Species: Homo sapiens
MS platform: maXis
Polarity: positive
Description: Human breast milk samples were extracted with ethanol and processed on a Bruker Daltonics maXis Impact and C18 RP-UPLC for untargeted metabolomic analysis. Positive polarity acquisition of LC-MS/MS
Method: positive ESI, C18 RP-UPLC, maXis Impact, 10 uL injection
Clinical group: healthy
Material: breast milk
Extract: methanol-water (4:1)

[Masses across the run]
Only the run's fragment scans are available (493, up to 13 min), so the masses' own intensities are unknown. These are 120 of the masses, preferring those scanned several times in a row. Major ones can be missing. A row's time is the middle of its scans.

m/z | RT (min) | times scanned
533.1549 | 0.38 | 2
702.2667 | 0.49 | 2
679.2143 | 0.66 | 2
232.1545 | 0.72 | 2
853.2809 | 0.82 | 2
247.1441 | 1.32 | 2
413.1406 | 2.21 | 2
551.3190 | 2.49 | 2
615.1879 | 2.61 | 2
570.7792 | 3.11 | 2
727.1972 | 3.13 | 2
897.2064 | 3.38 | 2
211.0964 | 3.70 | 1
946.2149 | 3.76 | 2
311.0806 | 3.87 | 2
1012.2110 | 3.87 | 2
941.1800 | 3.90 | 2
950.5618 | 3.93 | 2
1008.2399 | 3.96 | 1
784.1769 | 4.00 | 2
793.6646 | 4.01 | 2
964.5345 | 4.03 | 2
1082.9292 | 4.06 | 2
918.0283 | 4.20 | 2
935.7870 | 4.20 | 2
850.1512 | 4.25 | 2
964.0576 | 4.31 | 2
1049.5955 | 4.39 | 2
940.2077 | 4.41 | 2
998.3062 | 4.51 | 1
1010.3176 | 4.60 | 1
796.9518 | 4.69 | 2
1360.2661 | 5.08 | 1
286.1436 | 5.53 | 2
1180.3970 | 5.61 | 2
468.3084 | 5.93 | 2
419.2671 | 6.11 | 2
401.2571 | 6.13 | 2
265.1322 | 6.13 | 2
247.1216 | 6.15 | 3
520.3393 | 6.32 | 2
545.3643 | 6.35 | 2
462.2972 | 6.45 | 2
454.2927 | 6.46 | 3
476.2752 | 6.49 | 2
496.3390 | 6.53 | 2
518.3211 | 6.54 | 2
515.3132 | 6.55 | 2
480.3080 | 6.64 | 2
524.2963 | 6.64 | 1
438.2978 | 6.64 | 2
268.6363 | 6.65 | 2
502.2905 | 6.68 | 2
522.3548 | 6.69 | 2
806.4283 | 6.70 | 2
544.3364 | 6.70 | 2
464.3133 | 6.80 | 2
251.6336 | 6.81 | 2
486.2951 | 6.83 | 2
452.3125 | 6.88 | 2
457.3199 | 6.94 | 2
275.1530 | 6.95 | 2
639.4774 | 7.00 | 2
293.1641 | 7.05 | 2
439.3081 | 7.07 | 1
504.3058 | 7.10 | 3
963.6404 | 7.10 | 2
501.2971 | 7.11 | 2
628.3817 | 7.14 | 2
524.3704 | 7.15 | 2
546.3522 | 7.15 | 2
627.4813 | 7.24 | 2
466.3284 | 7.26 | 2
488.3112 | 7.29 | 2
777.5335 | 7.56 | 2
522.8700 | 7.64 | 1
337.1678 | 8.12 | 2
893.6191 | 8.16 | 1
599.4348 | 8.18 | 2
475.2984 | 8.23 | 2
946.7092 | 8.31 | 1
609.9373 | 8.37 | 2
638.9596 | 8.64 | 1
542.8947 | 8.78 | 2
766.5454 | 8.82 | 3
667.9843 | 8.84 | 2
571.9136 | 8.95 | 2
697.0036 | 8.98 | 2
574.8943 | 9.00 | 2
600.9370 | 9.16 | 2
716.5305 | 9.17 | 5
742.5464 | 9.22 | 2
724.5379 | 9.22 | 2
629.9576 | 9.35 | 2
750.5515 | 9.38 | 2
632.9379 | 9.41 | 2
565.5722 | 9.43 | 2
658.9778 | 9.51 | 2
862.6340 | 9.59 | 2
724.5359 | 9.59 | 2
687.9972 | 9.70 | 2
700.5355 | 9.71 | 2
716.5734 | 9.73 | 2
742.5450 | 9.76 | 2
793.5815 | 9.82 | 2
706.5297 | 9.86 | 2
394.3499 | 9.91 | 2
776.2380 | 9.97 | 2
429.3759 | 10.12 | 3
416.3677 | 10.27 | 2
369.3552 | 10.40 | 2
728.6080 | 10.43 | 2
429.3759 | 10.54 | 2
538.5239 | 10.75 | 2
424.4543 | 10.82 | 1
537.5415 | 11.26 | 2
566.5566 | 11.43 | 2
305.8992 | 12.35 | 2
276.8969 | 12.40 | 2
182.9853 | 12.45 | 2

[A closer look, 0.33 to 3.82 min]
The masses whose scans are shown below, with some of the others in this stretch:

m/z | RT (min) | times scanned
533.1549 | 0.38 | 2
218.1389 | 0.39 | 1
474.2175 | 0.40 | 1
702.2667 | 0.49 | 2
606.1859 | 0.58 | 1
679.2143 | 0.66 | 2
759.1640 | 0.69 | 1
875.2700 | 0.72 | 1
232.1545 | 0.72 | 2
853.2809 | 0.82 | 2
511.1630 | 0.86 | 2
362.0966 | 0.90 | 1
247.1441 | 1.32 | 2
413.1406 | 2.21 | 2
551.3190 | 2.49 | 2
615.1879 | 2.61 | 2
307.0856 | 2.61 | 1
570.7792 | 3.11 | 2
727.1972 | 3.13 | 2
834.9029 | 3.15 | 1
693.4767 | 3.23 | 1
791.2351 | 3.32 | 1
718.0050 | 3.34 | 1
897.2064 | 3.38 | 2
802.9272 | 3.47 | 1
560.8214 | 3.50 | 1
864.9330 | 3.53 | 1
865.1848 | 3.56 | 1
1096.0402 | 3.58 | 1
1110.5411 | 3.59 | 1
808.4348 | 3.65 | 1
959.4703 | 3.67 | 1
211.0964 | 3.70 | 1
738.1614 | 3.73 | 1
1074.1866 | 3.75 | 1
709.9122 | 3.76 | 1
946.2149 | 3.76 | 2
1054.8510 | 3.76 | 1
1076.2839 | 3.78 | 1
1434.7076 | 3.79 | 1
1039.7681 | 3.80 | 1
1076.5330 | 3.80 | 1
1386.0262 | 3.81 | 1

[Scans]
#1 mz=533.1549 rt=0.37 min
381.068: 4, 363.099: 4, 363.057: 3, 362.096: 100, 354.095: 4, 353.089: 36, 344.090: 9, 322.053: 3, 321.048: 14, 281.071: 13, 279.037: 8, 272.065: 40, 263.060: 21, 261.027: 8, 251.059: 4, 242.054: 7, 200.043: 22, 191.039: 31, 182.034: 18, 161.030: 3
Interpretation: Ranked ion formulas (unconfirmed): C20H29N4O11S+, score 0.13.

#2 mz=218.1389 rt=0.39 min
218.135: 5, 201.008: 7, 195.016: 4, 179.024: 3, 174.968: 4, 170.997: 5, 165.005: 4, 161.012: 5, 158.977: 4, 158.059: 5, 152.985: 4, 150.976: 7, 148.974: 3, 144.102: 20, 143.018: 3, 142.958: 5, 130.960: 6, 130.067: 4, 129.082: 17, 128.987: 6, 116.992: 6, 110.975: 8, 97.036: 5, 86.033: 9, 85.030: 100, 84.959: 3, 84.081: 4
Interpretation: Ion formula C10H20NO4+; adduct and structure open. Some main peaks are unassigned, so the spectrum may be mixed.

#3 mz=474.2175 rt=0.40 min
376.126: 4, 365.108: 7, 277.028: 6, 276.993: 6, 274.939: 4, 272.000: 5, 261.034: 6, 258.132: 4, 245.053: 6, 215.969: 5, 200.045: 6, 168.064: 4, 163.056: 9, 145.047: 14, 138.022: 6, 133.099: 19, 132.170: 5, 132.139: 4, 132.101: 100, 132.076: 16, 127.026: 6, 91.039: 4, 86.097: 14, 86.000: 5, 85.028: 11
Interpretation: Small ions: 86.097 C5H12N+, 85.028 C4H5O2+.

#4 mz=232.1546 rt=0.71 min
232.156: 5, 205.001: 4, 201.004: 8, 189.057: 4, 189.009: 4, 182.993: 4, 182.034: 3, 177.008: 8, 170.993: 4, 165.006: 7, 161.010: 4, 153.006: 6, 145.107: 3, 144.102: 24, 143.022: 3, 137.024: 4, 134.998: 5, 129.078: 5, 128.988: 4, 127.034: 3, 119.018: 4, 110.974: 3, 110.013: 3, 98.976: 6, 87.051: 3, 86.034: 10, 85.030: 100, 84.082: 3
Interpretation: Ion formula C11H22NO4+; adduct and structure open.
Fragment ions: m/z 85.030 C4H5O2+; m/z 144.102 C7H14NO2+; m/z 232.156 C11H22NO4+ precursor

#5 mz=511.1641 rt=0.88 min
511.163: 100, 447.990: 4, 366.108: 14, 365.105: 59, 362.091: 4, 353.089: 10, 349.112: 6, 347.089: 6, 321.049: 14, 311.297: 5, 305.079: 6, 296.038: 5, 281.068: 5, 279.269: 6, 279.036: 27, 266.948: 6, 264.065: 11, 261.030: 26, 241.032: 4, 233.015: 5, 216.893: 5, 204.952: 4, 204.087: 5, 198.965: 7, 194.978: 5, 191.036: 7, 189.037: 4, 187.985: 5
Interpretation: Ion C18H32NaO15+, likely [M+Na]+ of C18H32O15; structure open. This scan alone may not settle the call.
Fragment ions: m/z 189.037 C5H10NaO6+; m/z 241.032 C8H10NaO7+; m/z 279.036 C9H11O10+; m/z 349.112 C12H22NaO10+; m/z 353.089 C16H17O9+; m/z 365.105 C12H22NaO11+; m/z 511.163 C18H32NaO15+ precursor

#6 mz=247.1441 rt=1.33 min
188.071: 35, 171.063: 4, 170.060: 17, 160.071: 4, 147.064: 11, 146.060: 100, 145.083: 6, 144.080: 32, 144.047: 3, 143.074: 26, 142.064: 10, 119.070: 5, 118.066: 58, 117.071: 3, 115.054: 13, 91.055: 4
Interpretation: Ion formula C14H19N2O2+; adduct and structure open. This scan alone may not settle the call.
Fragment ions: m/z 91.055 C7H7+; m/z 115.054 C9H7+; m/z 118.066 C8H8N+; m/z 143.074 C10H9N+•; m/z 146.060 C9H8NO+; m/z 170.060 C11H8NO+; m/z 188.071 C11H10NO2+

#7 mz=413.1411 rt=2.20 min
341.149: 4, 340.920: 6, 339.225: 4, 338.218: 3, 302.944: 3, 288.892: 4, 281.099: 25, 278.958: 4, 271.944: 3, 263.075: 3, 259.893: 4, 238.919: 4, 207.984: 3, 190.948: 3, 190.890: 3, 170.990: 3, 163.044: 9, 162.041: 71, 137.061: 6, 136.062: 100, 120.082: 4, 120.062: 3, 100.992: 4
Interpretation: [M+H]+ of C15H20N6O8, probably N6-Threonylcarbamoyladenosine, CC(O)C(NC(=O)Nc1ncnc2c1ncn2C1OC(CO)C(O)C1O)C(=O)O. Likely class: Purine nucleosides.
Fragment ions: m/z 136.062 C5H6N5+ protonated adenine; m/z 137.061 C8H9O2+; m/z 162.041 C6H4N5O+
Chance of each structure for C15H20N6O8 [M+H]+: N6-Threonylcarbamoyladenosine, CC(O)C(NC(=O)Nc1ncnc2c1ncn2C1OC(CO)C(O)C1O)C(=O)O, p=0.76; other, p=0.24

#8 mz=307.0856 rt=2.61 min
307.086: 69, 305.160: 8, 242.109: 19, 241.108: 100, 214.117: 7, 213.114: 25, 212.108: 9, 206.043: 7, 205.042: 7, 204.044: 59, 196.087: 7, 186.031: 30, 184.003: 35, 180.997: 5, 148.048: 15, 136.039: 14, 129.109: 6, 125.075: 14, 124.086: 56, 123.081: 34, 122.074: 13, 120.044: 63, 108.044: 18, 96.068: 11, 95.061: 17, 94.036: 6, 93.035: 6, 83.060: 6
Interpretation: Tentatively Cc1cc(C)nc(NS(=O)(=O)c2ccc(NC=O)cc2)n1 (C13H14N4O3S, [M+H]+). Likely class: Benzene and substituted derivatives.
Fragment ions: m/z 83.060 C4H7N2+; m/z 95.061 C5H7N2+; m/z 108.044 C4H4N4+•; m/z 120.044 C7H6NO+; m/z 123.081 C8H11O+; m/z 136.039 C5H4N4O+•; m/z 196.087 C12H10N3+; m/z 204.044 C6H10N3O3S+; m/z 213.114 C12H13N4+; m/z 241.108 C13H13N4O+; m/z 307.086 C13H15N4O3S+ precursor
Chance of each structure for C13H14N4O3S [M+H]+: Cc1cc(C)nc(NS(=O)(=O)c2ccc(NC=O)cc2)n1, p=0.70; other, p=0.30

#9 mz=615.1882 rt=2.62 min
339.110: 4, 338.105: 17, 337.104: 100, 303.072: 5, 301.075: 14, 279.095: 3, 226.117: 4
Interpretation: Unassigned.

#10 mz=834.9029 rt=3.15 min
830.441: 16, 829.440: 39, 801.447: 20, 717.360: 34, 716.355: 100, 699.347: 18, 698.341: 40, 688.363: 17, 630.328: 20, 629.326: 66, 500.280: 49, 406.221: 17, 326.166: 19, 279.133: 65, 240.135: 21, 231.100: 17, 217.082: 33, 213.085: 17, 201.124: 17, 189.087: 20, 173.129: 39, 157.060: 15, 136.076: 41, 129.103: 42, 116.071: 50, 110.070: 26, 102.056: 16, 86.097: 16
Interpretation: Small ions: 173.129 C8H17N2O2+, 136.076 C8H10NO+, 129.103 C6H13N2O+, 116.071 C5H10NO2+, 102.056 C4H8NO2+, 86.097 C5H12N+. Often a marker: 136.076 (tyrosine immonium), 86.097 (leucine or isoleucine immonium); isomers are possible.

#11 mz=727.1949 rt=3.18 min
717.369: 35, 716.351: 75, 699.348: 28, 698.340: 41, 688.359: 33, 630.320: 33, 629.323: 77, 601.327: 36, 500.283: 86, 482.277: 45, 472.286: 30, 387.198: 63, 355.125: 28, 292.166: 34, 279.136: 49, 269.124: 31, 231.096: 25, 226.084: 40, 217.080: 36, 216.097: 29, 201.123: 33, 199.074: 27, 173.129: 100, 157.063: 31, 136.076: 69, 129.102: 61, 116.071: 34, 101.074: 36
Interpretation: Small ions: 173.129 C8H17N2O2+, 116.071 C5H10NO2+.

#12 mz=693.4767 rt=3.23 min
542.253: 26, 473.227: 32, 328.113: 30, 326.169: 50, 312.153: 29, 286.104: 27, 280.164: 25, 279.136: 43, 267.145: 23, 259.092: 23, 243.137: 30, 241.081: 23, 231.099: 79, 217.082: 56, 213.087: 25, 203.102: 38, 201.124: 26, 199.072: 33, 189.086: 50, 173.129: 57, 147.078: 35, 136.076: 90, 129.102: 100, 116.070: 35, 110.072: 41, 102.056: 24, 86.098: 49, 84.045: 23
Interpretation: Small ions: 173.129 C8H17N2O2+, 110.072 C5H8N3+, 84.045 C4H6NO+. Often a marker: 110.072 (histidine immonium), 84.045 (glutamate or glutamine fragment); isomers are possible.

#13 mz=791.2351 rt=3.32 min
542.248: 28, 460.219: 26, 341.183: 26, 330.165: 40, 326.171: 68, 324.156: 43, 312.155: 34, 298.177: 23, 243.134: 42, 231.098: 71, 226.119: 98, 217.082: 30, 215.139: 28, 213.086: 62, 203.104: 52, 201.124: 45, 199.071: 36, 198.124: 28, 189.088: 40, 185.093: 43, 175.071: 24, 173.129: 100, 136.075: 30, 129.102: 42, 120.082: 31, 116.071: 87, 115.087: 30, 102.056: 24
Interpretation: Small ions: 173.129 C8H17N2O2+, 116.071 C5H10NO2+, 115.087 C5H11N2O+, 102.056 C4H8NO2+.

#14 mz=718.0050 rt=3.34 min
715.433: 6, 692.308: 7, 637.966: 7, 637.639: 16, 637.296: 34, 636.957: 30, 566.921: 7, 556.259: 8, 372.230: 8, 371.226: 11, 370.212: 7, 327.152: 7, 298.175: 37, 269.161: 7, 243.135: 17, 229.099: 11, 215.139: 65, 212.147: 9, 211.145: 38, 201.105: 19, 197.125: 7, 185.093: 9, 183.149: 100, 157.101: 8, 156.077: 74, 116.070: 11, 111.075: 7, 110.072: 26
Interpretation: Small ions: 156.077 C6H10N3O2+, 110.072 C5H8N3+. Often a marker: 110.072 (histidine immonium); isomers are possible.

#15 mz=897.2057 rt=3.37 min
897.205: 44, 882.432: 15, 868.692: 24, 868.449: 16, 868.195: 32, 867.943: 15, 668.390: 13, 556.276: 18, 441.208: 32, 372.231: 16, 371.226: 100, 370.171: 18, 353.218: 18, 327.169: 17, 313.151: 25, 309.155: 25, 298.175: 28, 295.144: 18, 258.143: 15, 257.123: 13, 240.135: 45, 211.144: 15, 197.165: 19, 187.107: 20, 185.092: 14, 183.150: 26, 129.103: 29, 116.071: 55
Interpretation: Small ions: 129.103 C6H13N2O+, 116.071 C5H10NO2+.

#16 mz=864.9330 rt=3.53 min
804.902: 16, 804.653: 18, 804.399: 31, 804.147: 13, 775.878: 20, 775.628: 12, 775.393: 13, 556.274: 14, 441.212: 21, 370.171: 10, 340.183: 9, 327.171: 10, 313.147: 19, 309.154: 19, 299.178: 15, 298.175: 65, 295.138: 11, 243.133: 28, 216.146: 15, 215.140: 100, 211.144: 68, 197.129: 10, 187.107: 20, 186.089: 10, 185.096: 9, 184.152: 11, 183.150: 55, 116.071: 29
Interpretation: Small ions: 116.071 C5H10NO2+.

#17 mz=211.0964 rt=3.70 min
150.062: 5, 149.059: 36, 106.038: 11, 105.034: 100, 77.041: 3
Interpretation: [M+H]+ of C11H14O4, probably 2-(2-Hydroxyethoxy)ethyl benzoate, O=C(OCCOCCO)c1ccccc1. Likely class: Benzene and substituted derivatives.
Fragment ions: m/z 105.034 C7H5O+ benzoyl; m/z 149.059 C9H9O2+ (*CCOC(=O)c1ccccc1)
Chance of each structure for C11H14O4 [M+H]+: 2-(2-Hydroxyethoxy)ethyl benzoate, O=C(OCCOCCO)c1ccccc1, p=0.75; other, p=0.25

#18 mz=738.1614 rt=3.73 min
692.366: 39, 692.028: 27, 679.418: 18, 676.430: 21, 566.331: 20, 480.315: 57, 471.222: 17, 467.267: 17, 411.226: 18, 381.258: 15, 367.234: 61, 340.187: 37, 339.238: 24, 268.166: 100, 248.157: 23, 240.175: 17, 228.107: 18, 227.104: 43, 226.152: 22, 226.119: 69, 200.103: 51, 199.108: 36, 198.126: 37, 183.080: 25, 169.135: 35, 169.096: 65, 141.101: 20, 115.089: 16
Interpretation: No annotation.

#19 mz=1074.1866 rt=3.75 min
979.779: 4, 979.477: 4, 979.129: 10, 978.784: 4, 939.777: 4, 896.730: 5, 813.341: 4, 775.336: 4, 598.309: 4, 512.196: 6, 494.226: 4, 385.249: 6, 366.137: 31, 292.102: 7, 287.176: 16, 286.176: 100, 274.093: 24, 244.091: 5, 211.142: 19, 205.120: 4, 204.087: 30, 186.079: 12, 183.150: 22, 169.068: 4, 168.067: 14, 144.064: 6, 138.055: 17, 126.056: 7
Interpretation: Small ions: 168.067 C8H10NO3+, 138.055 C7H8NO2+, 126.056 C6H8NO2+.

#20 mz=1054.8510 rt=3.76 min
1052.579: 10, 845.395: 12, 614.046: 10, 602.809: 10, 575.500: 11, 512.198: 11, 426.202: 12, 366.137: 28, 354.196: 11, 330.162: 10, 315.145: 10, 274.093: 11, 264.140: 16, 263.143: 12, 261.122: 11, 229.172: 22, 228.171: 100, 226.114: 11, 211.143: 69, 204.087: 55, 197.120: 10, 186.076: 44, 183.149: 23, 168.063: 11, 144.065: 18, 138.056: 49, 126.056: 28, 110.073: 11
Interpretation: Small ions: 138.056 C7H8NO2+, 126.056 C6H8NO2+.

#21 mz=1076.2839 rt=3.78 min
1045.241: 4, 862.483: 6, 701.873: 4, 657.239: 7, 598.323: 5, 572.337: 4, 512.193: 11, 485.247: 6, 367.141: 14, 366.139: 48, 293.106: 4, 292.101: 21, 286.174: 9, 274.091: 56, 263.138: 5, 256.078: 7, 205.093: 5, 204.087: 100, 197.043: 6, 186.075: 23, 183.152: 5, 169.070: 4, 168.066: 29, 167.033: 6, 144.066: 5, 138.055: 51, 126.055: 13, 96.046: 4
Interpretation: Small ions: 144.066 C6H10NO3+, 138.055 C7H8NO2+.

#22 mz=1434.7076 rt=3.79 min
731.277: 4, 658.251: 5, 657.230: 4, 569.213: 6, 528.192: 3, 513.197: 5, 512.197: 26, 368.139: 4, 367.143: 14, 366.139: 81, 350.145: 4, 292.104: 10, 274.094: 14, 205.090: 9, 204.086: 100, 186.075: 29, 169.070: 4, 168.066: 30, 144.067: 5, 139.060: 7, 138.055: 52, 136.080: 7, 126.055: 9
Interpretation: Small ions: 168.066 C8H10NO3+, 138.055 C7H8NO2+.

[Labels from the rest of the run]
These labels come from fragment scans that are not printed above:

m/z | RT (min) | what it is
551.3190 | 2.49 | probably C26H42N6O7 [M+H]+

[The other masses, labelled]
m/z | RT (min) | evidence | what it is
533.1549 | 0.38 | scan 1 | unknown
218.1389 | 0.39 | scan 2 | probably C10H20NO4+ (the spectrum may be mixed)
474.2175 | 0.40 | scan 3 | unknown
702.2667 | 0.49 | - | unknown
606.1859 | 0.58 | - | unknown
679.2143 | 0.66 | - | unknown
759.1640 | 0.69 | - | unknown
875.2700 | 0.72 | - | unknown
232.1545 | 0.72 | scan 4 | C11H22NO4+
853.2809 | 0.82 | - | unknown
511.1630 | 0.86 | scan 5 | probably C18H32O15 [M+Na]+
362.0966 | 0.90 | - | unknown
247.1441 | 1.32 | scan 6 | probably C14H19N2O2+
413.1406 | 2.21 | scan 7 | likely N6-Threonylcarbamoyladenosine, C15H20N6O8 [M+H]+
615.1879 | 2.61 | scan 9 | unknown
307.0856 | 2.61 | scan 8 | tentatively Cc1cc(C)nc(NS(=O)(=O)c2ccc(NC=O)cc2)n1, C13H14N4O3S [M+H]+
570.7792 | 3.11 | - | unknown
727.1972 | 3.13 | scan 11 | unknown
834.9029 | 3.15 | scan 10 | unknown
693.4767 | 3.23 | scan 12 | unknown
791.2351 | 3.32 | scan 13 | unknown
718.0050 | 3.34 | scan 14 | unknown
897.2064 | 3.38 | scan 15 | unknown
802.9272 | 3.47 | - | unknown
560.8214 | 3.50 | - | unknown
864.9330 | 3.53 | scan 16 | unknown
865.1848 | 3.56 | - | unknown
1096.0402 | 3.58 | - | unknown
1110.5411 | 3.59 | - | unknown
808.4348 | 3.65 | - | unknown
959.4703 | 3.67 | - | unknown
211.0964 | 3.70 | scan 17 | likely 2-(2-Hydroxyethoxy)ethyl benzoate, C11H14O4 [M+H]+, usually a lab contaminant
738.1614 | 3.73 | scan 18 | unknown
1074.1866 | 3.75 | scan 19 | unknown
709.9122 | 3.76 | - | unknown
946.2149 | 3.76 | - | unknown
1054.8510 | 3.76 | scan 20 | unknown
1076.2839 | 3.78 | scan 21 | unknown
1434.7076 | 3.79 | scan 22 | unknown
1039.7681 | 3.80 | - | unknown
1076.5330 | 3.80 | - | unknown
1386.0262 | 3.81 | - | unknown